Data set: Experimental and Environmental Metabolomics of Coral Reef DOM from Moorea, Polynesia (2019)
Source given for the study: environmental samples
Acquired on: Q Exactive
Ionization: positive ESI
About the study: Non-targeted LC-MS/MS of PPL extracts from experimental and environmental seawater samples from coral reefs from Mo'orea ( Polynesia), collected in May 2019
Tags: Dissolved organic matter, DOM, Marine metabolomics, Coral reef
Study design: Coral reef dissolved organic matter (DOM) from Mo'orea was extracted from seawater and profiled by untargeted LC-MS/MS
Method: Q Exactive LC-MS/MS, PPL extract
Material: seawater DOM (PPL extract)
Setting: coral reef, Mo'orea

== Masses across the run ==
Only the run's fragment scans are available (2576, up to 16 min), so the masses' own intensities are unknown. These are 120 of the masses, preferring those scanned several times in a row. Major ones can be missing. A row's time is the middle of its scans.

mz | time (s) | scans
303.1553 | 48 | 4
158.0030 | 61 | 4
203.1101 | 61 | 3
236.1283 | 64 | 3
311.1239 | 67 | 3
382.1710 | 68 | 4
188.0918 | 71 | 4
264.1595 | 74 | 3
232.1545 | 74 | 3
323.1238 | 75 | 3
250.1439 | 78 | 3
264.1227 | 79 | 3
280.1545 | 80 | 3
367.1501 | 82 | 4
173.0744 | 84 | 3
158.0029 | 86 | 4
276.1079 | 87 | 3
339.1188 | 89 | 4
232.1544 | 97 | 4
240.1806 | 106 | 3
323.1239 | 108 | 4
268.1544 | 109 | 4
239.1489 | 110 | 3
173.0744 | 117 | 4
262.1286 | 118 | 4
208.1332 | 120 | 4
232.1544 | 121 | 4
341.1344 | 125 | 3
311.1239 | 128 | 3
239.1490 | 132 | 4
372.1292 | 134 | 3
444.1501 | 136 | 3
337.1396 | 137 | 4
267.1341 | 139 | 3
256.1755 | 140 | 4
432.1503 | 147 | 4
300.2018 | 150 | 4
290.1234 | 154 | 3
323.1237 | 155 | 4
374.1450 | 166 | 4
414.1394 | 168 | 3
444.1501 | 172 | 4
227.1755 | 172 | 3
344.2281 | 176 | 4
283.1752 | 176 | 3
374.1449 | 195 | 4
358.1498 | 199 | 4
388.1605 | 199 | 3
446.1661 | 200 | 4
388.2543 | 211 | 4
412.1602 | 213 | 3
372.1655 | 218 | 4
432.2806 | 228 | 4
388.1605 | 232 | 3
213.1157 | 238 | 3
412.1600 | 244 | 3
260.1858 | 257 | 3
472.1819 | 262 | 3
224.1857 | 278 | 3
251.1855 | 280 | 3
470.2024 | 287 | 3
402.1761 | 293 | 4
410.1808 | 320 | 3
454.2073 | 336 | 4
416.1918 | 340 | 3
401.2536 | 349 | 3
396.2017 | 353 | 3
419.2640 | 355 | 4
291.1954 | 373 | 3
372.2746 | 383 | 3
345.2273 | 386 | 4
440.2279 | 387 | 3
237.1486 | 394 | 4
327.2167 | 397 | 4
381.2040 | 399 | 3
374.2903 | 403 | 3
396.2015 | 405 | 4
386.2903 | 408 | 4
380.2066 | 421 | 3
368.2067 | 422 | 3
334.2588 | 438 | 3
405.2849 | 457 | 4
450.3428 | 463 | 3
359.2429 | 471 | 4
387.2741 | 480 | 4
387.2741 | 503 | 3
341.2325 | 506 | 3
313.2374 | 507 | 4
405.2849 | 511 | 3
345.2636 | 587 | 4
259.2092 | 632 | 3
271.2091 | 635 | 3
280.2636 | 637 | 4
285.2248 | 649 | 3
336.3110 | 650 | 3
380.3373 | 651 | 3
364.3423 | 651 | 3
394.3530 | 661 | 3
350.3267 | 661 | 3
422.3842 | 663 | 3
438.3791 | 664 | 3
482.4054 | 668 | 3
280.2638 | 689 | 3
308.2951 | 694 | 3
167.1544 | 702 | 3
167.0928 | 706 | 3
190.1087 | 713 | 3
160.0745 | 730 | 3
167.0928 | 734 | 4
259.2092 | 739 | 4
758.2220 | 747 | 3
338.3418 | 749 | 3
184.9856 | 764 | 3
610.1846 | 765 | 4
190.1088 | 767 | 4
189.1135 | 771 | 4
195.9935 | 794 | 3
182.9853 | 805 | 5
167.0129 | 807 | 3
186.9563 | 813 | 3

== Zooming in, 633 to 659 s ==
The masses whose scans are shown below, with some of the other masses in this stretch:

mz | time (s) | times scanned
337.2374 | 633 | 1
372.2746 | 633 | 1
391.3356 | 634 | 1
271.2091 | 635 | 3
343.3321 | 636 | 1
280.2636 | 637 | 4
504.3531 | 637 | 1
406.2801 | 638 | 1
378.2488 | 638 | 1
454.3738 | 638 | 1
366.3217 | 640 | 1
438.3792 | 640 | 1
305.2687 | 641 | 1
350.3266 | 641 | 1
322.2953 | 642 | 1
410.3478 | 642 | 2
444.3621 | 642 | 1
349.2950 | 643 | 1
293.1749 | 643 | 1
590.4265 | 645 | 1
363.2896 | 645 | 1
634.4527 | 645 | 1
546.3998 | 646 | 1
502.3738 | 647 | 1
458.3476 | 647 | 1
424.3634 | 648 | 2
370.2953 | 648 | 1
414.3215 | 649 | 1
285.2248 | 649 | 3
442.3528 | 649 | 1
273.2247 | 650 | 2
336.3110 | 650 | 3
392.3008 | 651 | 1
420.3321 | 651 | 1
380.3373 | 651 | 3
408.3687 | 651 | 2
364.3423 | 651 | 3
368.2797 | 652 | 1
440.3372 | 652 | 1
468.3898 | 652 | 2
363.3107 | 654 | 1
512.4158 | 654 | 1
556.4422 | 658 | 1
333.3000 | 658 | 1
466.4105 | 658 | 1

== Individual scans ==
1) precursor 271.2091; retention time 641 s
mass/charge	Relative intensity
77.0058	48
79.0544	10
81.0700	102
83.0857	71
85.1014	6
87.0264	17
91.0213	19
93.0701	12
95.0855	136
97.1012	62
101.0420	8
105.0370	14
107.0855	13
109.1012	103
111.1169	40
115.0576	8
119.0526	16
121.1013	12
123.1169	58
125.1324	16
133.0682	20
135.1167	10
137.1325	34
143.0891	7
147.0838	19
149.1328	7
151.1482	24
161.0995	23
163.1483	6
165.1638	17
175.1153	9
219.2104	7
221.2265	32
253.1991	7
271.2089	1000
C16H31OS+; most likely C16H30OS as [M+H]+. No structure assigned. Confidence 0.88.
Peak assignments:
- 77.0058 C2H5OS+
- 79.0544 C6H7+
- 81.0700 C6H9+
- 83.0857 C6H11+
- 85.1014 C6H13+
- 87.0264 C4H7S+
- 91.0213 C3H7OS+
- 93.0701 C7H9+
- 95.0855 C7H11+
- 97.1012 C7H13+
- 101.0420 C5H9S+
- 105.0370 C4H9OS+
- 107.0855 C8H11+
- 109.1012 C8H13+
- 111.1169 C8H15+
- 115.0576 C6H11S+
- 119.0526 C5H11OS+
- 121.1013 C9H13+
- 123.1169 C9H15+
- 125.1324 C9H17+
- 133.0682 C6H13OS+
- 135.1167 C10H15+
- 137.1325 C10H17+
- 143.0891 C8H15S+
- 147.0838 C7H15OS+
- 149.1328 C11H17+
- 151.1482 C11H19+
- 161.0995 C8H17OS+
- 163.1483 C12H19+
- 165.1638 C12H21+
- 175.1153 C9H19OS+ (C7H12 lost)
- 219.2104 C16H27+
- 221.2265 C16H29+ (H2OS lost)
- 253.1991 C16H29S+ (H2O lost)
- 271.2089 precursor

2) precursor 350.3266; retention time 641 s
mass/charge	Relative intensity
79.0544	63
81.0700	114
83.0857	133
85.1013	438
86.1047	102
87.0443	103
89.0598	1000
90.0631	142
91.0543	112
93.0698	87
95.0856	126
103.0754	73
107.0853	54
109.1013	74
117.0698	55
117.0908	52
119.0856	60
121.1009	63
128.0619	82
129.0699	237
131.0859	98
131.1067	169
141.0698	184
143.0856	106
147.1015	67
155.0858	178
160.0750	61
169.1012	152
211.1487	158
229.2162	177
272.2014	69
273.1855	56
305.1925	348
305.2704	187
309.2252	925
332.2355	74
Ion formula probably C19H44NO4+.

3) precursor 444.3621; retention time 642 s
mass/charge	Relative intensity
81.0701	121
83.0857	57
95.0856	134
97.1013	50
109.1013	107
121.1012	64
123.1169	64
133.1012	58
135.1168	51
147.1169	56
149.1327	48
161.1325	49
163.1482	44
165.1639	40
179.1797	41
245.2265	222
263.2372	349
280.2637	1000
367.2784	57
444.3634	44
By mass alone: 147.1169 C11H15+, 135.1168 C10H15+, 133.1012 C10H13+, 123.1169 C9H15+, 121.1012 C9H13+, 109.1013 C8H13+, 95.0856 C7H11+, 83.0857 C6H11+, 81.0701 C6H9+.

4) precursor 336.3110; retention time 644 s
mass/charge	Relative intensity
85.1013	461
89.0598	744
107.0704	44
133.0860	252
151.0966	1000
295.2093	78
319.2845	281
[M+NH4]+ of C18H38O4; probably Triethylene Glycol Monododecyl Ether, CCCCCCCCCCCCOCCOCCOCCO or a near isomer. Confidence 0.72.
Peak assignments:
- 85.1013 C6H13+
- 107.0704 C4H11O3+
- 151.0966 C6H15O4+
- 319.2845 C18H39O4+ (NH3 lost)

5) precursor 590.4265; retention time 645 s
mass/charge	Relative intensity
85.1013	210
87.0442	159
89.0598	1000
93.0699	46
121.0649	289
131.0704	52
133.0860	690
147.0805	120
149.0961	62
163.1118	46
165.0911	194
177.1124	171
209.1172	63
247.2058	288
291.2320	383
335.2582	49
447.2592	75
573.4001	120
[M+NH4]+ of C31H56O9; a weak lead is CCCCCCCCCc1ccc(OCCOCCOCCOCCOCCOCCOCCOCCO)cc1 or something close to it. Confidence 0.52.
Peak assignments:
- 85.1013 C6H13+
- 87.0442 C4H7O2+
- 93.0699 C7H9+
- 121.0649 C8H9O+
- 131.0704 C6H11O3+
- 147.0805 C10H11O+
- 149.0961 C10H13O+
- 163.1118 C11H15O+
- 165.0911 C10H13O2+
- 209.1172 C12H17O3+
- 247.2058 C17H27O+
- 291.2320 C19H31O2+
- 447.2592 C22H39O9+
- 573.4001 C31H57O9+ (NH3 lost)
Structure candidates for C31H56O9 [M+NH4]+, most likely first:
- CCCCCCCCCc1ccc(OCCOCCOCCOCCOCCOCCOCCOCCO)cc1: 0.30
- CCCCCCC(C)(C)c1ccc(OCCOCCOCCOCCOCCOCCOCCOCCO)cc1: 0.20
- none of these: 0.50

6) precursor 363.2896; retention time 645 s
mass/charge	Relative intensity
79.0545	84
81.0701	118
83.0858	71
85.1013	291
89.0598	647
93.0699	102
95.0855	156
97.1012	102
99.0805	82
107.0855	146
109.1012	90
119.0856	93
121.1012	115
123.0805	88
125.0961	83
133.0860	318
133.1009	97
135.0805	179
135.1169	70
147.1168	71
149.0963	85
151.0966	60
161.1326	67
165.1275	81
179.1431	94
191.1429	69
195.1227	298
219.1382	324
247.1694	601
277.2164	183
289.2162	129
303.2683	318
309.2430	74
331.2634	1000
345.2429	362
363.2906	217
Ion formula probably C23H39O3+. Confidence 0.79.
Peak assignments:
- 79.0545 C6H7+
- 81.0701 C6H9+
- 83.0858 C6H11+
- 85.1013 C6H13+
- 93.0699 C7H9+
- 95.0855 C7H11+
- 97.1012 C7H13+
- 99.0805 C6H11O+
- 107.0855 C8H11+
- 109.1012 C8H13+
- 119.0856 C9H11+
- 121.1012 C9H13+
- 123.0805 C8H11O+
- 125.0961 C8H13O+
- 133.1009 C10H13+
- 135.0805 C9H11O+
- 135.1169 C10H15+
- 147.1168 C11H15+
- 149.0963 C10H13O+
- 161.1326 C12H17+
- 165.1275 C11H17O+
- 179.1431 C12H19O+
- 191.1429 C13H19O+
- 219.1382 C14H19O2+
- 247.1694 C16H23O2+
- 277.2164 C18H29O2+ (C5H10O lost)
- 289.2162 C19H29O2+ (C4H10O lost)
- 303.2683 C21H35O+ (C2H4O2 lost)
- 309.2430 C19H33O3+ (C4H6 lost)
- 331.2634 C22H35O2+ (CH4O lost)
- 363.2906 precursor

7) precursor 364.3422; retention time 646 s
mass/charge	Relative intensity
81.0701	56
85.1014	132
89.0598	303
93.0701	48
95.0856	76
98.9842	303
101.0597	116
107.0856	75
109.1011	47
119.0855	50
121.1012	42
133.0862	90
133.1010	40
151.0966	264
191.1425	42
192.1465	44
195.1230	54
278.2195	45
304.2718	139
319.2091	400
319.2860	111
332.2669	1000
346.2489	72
C20H46NO4+; most likely C20H42O4 as [M+NH4]+. No structure assigned.

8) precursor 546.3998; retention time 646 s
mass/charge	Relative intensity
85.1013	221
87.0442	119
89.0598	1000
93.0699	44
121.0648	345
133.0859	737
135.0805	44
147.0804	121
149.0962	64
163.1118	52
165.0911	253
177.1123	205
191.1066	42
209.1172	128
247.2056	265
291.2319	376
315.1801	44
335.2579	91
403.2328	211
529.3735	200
[M+NH4]+ of C29H52O8; a weak lead is CCCCCCCCCc1ccc(OCCOCCOCCOCCOCCOCCOCCO)cc1 or something close to it. Confidence 0.52. Class: Benzene and substituted derivatives.
Peak assignments:
- 85.1013 C6H13+
- 87.0442 C4H7O2+
- 93.0699 C7H9+
- 121.0648 C8H9O+
- 135.0805 C9H11O+
- 147.0804 C10H11O+
- 149.0962 C10H13O+
- 163.1118 C11H15O+
- 165.0911 C10H13O2+
- 191.1066 C12H15O2+
- 209.1172 C12H17O3+
- 247.2056 C17H27O+
- 291.2319 C19H31O2+
- 315.1801 C16H27O6+
- 403.2328 C20H35O8+
- 529.3735 C29H53O8+ (NH3 lost)
Structure candidates for C29H52O8 [M+NH4]+, most likely first:
- CCCCCCCCCc1ccc(OCCOCCOCCOCCOCCOCCOCCO)cc1: 0.22
- CCCCCCC(C)(C)c1ccc(OCCOCCOCCOCCOCCOCCOCCO)cc1: 0.18
- none of these: 0.60

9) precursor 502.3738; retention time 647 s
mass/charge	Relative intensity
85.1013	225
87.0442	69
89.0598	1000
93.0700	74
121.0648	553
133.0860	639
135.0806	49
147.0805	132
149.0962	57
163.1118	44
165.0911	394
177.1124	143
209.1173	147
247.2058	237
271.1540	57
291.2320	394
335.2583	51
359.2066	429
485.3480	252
C27H52NO7+; most likely C27H48O7 as [M+NH4]+. No structure assigned. Confidence 1.00.
Peak assignments:
- 85.1013 C6H13+
- 87.0442 C4H7O2+
- 93.0700 C7H9+
- 121.0648 C8H9O+
- 135.0806 C9H11O+
- 147.0805 C10H11O+
- 149.0962 C10H13O+
- 163.1118 C11H15O+
- 165.0911 C10H13O2+
- 209.1173 C12H17O3+
- 247.2058 C17H27O+
- 271.1540 C14H23O5+
- 359.2066 C18H31O7+
- 485.3480 C27H49O7+ (NH3 lost)
Structure candidates for C27H48O7 [M+NH4]+, most likely first:
- CCCCCCC(C)(C)c1ccc(OCCOCCOCCOCCOCCOCCO)cc1: 0.21
- CCCCCCCCCc1ccc(OCCOCCOCCOCCOCCOCCO)cc1: 0.14
- none of these: 0.65

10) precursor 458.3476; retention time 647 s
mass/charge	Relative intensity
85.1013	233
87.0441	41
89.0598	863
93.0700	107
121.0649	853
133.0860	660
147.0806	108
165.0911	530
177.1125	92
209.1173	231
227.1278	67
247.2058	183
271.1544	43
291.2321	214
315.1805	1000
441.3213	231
C25H48NO6+; most likely C25H44O6 as [M+NH4]+. No structure assigned. Confidence 1.00.
Peak assignments:
- 85.1013 C6H13+
- 87.0441 C4H7O2+
- 93.0700 C7H9+
- 121.0649 C8H9O+
- 147.0806 C10H11O+
- 165.0911 C10H13O2+
- 209.1173 C12H17O3+
- 227.1278 C12H19O4+
- 247.2058 C17H27O+
- 271.1544 C14H23O5+
- 315.1805 C16H27O6+
- 441.3213 C25H45O6+ (NH3 lost)
Structure candidates for C25H44O6 [M+NH4]+, most likely first:
- CCCCCCC(C)(C)c1ccc(OCCOCCOCCOCCOCCO)cc1: 0.28
- CCCCCCCCCc1ccc(OCCOCCOCCOCCOCCO)cc1: 0.14
- none of these: 0.58

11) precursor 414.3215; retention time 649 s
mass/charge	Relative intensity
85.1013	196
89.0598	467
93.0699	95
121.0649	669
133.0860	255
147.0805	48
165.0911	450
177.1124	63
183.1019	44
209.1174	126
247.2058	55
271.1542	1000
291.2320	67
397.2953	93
C23H44NO5+; most likely C23H40O5 as [M+NH4]+. No structure assigned. Confidence 1.00.
Peak assignments:
- 85.1013 C6H13+
- 93.0699 C7H9+
- 121.0649 C8H9O+
- 147.0805 C10H11O+
- 165.0911 C10H13O2+
- 183.1019 C10H15O3+
- 209.1174 C12H17O3+
- 271.1542 C14H23O5+
- 397.2953 C23H41O5+ (NH3 lost)

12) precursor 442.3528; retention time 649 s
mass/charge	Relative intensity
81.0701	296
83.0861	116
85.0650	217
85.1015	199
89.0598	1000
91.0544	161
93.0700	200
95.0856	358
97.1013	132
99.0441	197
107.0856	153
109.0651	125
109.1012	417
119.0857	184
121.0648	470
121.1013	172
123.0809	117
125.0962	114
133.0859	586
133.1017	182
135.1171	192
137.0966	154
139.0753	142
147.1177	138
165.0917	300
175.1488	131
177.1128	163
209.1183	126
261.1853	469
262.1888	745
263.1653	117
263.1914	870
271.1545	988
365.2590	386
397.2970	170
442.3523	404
C25H48NO5+; most likely C25H44O5 as [M+NH4]+. No structure assigned. Confidence 0.78.
Peak assignments:
- 81.0701 C6H9+
- 83.0861 C6H11+
- 85.0650 C5H9O+
- 85.1015 C6H13+
- 91.0544 C7H7+
- 93.0700 C7H9+
- 95.0856 C7H11+
- 97.1013 C7H13+
- 99.0441 C5H7O2+
- 107.0856 C8H11+
- 109.0651 C7H9O+
- 109.1012 C8H13+
- 119.0857 C9H11+
- 121.0648 C8H9O+
- 121.1013 C9H13+
- 123.0809 C8H11O+
- 125.0962 C8H13O+
- 133.1017 C10H13+
- 135.1171 C10H15+
- 137.0966 C9H13O+
- 139.0753 C8H11O2+
- 147.1177 C11H15+
- 165.0917 C10H13O2+
- 175.1488 C13H19+
- 209.1183 C12H17O3+
- 271.1545 C14H23O5+
- 442.3523 precursor

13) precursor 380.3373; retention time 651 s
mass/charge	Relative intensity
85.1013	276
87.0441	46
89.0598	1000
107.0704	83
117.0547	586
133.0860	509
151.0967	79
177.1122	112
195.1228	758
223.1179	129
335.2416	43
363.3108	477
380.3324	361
[M+NH4]+ of C20H42O5; a weak lead is 3,6,9,12-Tetraoxatetracosan-1-ol, CCCCCCCCCCCCOCCOCCOCCOCCO or something close to it. Confidence 0.69. Class: Organooxygen compounds.
Peak assignments:
- 85.1013 C6H13+
- 87.0441 C4H7O2+
- 107.0704 C4H11O3+
- 117.0547 C5H9O3+
- 151.0967 C6H15O4+
- 195.1228 C8H19O5+
- 363.3108 C20H43O5+ (NH3 lost)

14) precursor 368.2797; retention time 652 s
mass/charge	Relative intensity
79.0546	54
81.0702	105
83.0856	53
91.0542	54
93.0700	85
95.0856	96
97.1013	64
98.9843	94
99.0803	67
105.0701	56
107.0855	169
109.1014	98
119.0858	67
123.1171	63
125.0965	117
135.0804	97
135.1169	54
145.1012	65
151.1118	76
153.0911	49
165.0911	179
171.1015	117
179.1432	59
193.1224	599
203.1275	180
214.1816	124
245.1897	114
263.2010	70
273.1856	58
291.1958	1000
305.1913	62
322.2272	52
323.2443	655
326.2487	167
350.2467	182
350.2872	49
Ion formula probably C21H38NO4+. Confidence 0.89.
Peak assignments:
- 79.0546 C6H7+
- 81.0702 C6H9+
- 83.0856 C6H11+
- 91.0542 C7H7+
- 93.0700 C7H9+
- 95.0856 C7H11+
- 97.1013 C7H13+
- 99.0803 C6H11O+
- 105.0701 C8H9+
- 107.0855 C8H11+
- 109.1014 C8H13+
- 119.0858 C9H11+
- 123.1171 C9H15+
- 125.0965 C8H13O+
- 135.0804 C9H11O+
- 135.1169 C10H15+
- 145.1012 C11H13+
- 151.1118 C10H15O+
- 153.0911 C9H13O2+
- 165.0911 C10H13O2+
- 171.1015 C9H15O3+
- 179.1432 C12H19O+
- 193.1224 C12H17O2+
- 203.1275 C10H19O4+
- 263.2010 C17H27O2+
- 273.1856 C18H25O2+
- 291.1958 C18H27O3+

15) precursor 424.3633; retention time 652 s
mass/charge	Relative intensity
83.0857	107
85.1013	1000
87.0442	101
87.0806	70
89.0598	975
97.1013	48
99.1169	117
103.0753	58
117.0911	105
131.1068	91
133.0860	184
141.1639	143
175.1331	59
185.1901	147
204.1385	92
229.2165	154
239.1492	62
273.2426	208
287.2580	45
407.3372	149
[M+NH4]+ of C22H46O6; probably Laureth-5, CCCCCCCCCCCCOCCOCCOCCOCCOCCO or a near isomer. Confidence 0.71.
Peak assignments:
- 83.0857 C6H11+
- 85.1013 C6H13+
- 87.0442 C4H7O2+
- 87.0806 C5H11O+
- 97.1013 C7H13+
- 99.1169 C7H15+
- 103.0753 C5H11O2+
- 117.0911 C6H13O2+
- 131.1068 C7H15O2+
- 141.1639 C10H21+
- 175.1331 C9H19O3+
- 185.1901 C12H25O+
- 229.2165 C14H29O2+
- 239.1492 C10H23O6+
- 407.3372 C22H47O6+ (NH3 lost)

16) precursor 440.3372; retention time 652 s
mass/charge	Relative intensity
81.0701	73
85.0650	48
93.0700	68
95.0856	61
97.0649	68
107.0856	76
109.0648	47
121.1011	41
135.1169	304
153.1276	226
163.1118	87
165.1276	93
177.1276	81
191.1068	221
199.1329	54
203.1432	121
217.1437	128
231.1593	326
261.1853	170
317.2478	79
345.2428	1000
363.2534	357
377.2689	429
C25H46NO5+; most likely C25H42O5 as [M+NH4]+. No structure assigned. Confidence 0.84.
Peak assignments:
- 81.0701 C6H9+
- 85.0650 C5H9O+
- 93.0700 C7H9+
- 95.0856 C7H11+
- 97.0649 C6H9O+
- 107.0856 C8H11+
- 109.0648 C7H9O+
- 121.1011 C9H13+
- 135.1169 C10H15+
- 153.1276 C10H17O+
- 163.1118 C11H15O+
- 165.1276 C11H17O+
- 177.1276 C12H17O+
- 191.1068 C12H15O2+
- 199.1329 C11H19O3+
- 203.1432 C14H19O+
- 217.1437 C11H21O4+
- 231.1593 C12H23O4+
- 345.2428 C22H33O3+
- 363.2534 C22H35O4+
- 377.2689 C23H37O4+

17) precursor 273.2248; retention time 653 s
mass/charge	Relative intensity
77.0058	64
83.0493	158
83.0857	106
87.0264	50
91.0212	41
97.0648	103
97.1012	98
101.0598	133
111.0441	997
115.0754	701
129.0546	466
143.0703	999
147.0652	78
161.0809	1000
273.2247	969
The ion is C16H33OS+. A better scan would help confirm this. Much of the strong signal is not assigned to this ion.

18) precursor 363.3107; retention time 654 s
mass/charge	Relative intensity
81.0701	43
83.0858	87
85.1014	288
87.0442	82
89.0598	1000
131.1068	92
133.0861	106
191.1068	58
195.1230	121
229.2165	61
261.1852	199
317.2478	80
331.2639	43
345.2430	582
Appears at about the same time as scan 13, and together they fit one molecule, C20H42O5, as [M+NH4]+ there and [M+H]+ here. [M+H]+ of C20H42O5; probably 3,6,9,12-Tetraoxatetracosan-1-ol, CCCCCCCCCCCCOCCOCCOCCOCCO or a near isomer. Confidence 0.71.
Peak assignments:
- 81.0701 C6H9+
- 83.0858 C6H11+
- 85.1014 C6H13+
- 87.0442 C4H7O2+
- 131.1068 C7H15O2+
- 195.1230 C8H19O5+
- 229.2165 C14H29O2+
Structure candidates for C20H42O5 [M+H]+, most likely first:
- 3,6,9,12-Tetraoxatetracosan-1-ol, CCCCCCCCCCCCOCCOCCOCCOCCO: 0.40
- none of these: 0.60

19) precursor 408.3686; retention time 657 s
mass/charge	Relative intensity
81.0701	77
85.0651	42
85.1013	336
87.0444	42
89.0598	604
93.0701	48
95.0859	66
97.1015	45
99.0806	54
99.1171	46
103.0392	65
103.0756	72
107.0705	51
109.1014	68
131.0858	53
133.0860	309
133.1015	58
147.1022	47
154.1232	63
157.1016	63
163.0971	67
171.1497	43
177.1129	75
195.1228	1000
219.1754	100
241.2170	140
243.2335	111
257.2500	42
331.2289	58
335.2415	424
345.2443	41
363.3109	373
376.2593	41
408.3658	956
Precursor loses C2H7N to 363.3109. By mass alone: 157.1016 C12H13+, 154.1232 C9H16NO+, 133.1015 C10H13+, 133.0860 C6H13O3+, 131.0858 C10H11+, 109.1014 C8H13+, 107.0705 C4H11O3+, 103.0756 C5H11O2+, 103.0392 C4H7O3+, 99.0806 C6H11O+, 95.0859 C7H11+, 89.0598 C4H9O2+, 85.1013 C6H13+, 81.0701 C6H9+. Commonly read as 133.0860 (polyethylene glycol unit), 89.0598 (polyethylene glycol unit), though other structures fit.

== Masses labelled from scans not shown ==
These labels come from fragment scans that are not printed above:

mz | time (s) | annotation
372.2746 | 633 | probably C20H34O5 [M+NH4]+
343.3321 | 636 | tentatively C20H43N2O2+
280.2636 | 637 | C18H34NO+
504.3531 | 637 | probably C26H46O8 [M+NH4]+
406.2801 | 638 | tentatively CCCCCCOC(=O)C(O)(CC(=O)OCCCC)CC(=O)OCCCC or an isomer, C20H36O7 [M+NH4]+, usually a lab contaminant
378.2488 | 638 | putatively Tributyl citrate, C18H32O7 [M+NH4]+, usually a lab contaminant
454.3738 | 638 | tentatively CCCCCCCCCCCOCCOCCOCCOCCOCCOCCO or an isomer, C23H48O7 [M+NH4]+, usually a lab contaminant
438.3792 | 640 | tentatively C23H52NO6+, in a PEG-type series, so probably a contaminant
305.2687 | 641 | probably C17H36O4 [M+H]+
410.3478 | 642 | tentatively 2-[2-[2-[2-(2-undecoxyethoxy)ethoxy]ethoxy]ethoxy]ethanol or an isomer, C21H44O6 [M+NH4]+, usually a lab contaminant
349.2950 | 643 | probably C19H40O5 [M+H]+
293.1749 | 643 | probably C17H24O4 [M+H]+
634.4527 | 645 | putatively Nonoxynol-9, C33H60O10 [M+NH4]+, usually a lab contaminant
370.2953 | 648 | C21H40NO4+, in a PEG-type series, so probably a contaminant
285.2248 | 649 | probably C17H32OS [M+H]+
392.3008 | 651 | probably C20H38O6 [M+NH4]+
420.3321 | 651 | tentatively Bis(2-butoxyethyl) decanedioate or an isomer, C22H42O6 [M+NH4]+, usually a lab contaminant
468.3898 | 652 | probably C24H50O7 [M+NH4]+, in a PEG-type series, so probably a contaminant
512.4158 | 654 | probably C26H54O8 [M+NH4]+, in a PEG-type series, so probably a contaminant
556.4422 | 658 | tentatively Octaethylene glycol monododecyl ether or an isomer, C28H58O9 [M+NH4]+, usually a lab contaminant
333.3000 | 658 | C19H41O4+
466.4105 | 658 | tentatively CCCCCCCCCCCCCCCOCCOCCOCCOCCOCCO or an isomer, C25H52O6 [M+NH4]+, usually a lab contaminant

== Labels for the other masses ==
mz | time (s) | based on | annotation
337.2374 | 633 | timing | probably [M+H-H2O]+ of the molecule that gives 372.2746 (C20H34O5)
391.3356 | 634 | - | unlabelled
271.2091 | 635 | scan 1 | probably C16H30OS [M+H]+
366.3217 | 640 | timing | probably [M+NH4]+ of the molecule that gives 349.2950 (C19H40O5)
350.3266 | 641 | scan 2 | tentatively C19H44NO4+, in a PEG-type series, so probably a contaminant
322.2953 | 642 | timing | probably [M+NH4]+ of the molecule that gives 305.2687 (C17H36O4)
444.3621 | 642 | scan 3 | unlabelled
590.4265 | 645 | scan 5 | tentatively CCCCCCCCCc1ccc(OCCOCCOCCOCCOCCOCCOCCOCCO)cc1 or an isomer, C31H56O9 [M+NH4]+, usually a lab contaminant
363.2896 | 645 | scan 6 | tentatively C23H39O3+
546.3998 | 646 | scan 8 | tentatively CCCCCCCCCc1ccc(OCCOCCOCCOCCOCCOCCOCCO)cc1 or an isomer, C29H52O8 [M+NH4]+, usually a lab contaminant
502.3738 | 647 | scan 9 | probably C27H48O7 [M+NH4]+, in a PEG-type series, so probably a contaminant
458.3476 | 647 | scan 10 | probably C25H44O6 [M+NH4]+, in a PEG-type series, so probably a contaminant
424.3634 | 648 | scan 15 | likely Laureth-5 or an isomer, C22H46O6 [M+NH4]+, usually a lab contaminant
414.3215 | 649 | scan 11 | probably C23H40O5 [M+NH4]+, in a PEG-type series, so probably a contaminant
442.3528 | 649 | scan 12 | probably C25H44O5 [M+NH4]+
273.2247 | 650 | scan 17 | probably C16H33OS+ (the spectrum may be mixed)
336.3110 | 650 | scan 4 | likely Triethylene Glycol Monododecyl Ether or an isomer, C18H38O4 [M+NH4]+, usually a lab contaminant
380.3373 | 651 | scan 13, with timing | probably [M+NH4]+ of the molecule that gives 363.3107 (likely 3,6,9,12-Tetraoxatetracosan-1-ol or an isomer), usually a lab contaminant
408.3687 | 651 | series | likely a PEG-type polymer or detergent, one of a series with steps of C2H4O
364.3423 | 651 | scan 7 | probably C20H42O4 [M+NH4]+, in a PEG-type series, so probably a contaminant
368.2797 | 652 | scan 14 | tentatively C21H38NO4+
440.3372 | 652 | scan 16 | probably C25H42O5 [M+NH4]+
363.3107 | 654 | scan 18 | likely 3,6,9,12-Tetraoxatetracosan-1-ol or an isomer, C20H42O5 [M+H]+, usually a lab contaminant

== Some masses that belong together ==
- At 633 s, 2 masses probably come from one molecule, C20H34O5: 372.2746 [M+NH4]+ and 337.2374 [M+H-H2O]+.
- At 641 s, 2 masses probably come from one molecule, C17H36O4: 305.2687 [M+H]+ and 322.2953 [M+NH4]+.
- At 643 s, 2 masses probably come from one molecule, C19H40O5: 349.2950 [M+H]+ and 366.3217 [M+NH4]+.
- At 654 s, 2 masses probably come from one molecule, likely 3,6,9,12-Tetraoxatetracosan-1-ol or an isomer (C20H42O5), usually a lab contaminant: 363.3107 [M+H]+ and 380.3373 [M+NH4]+.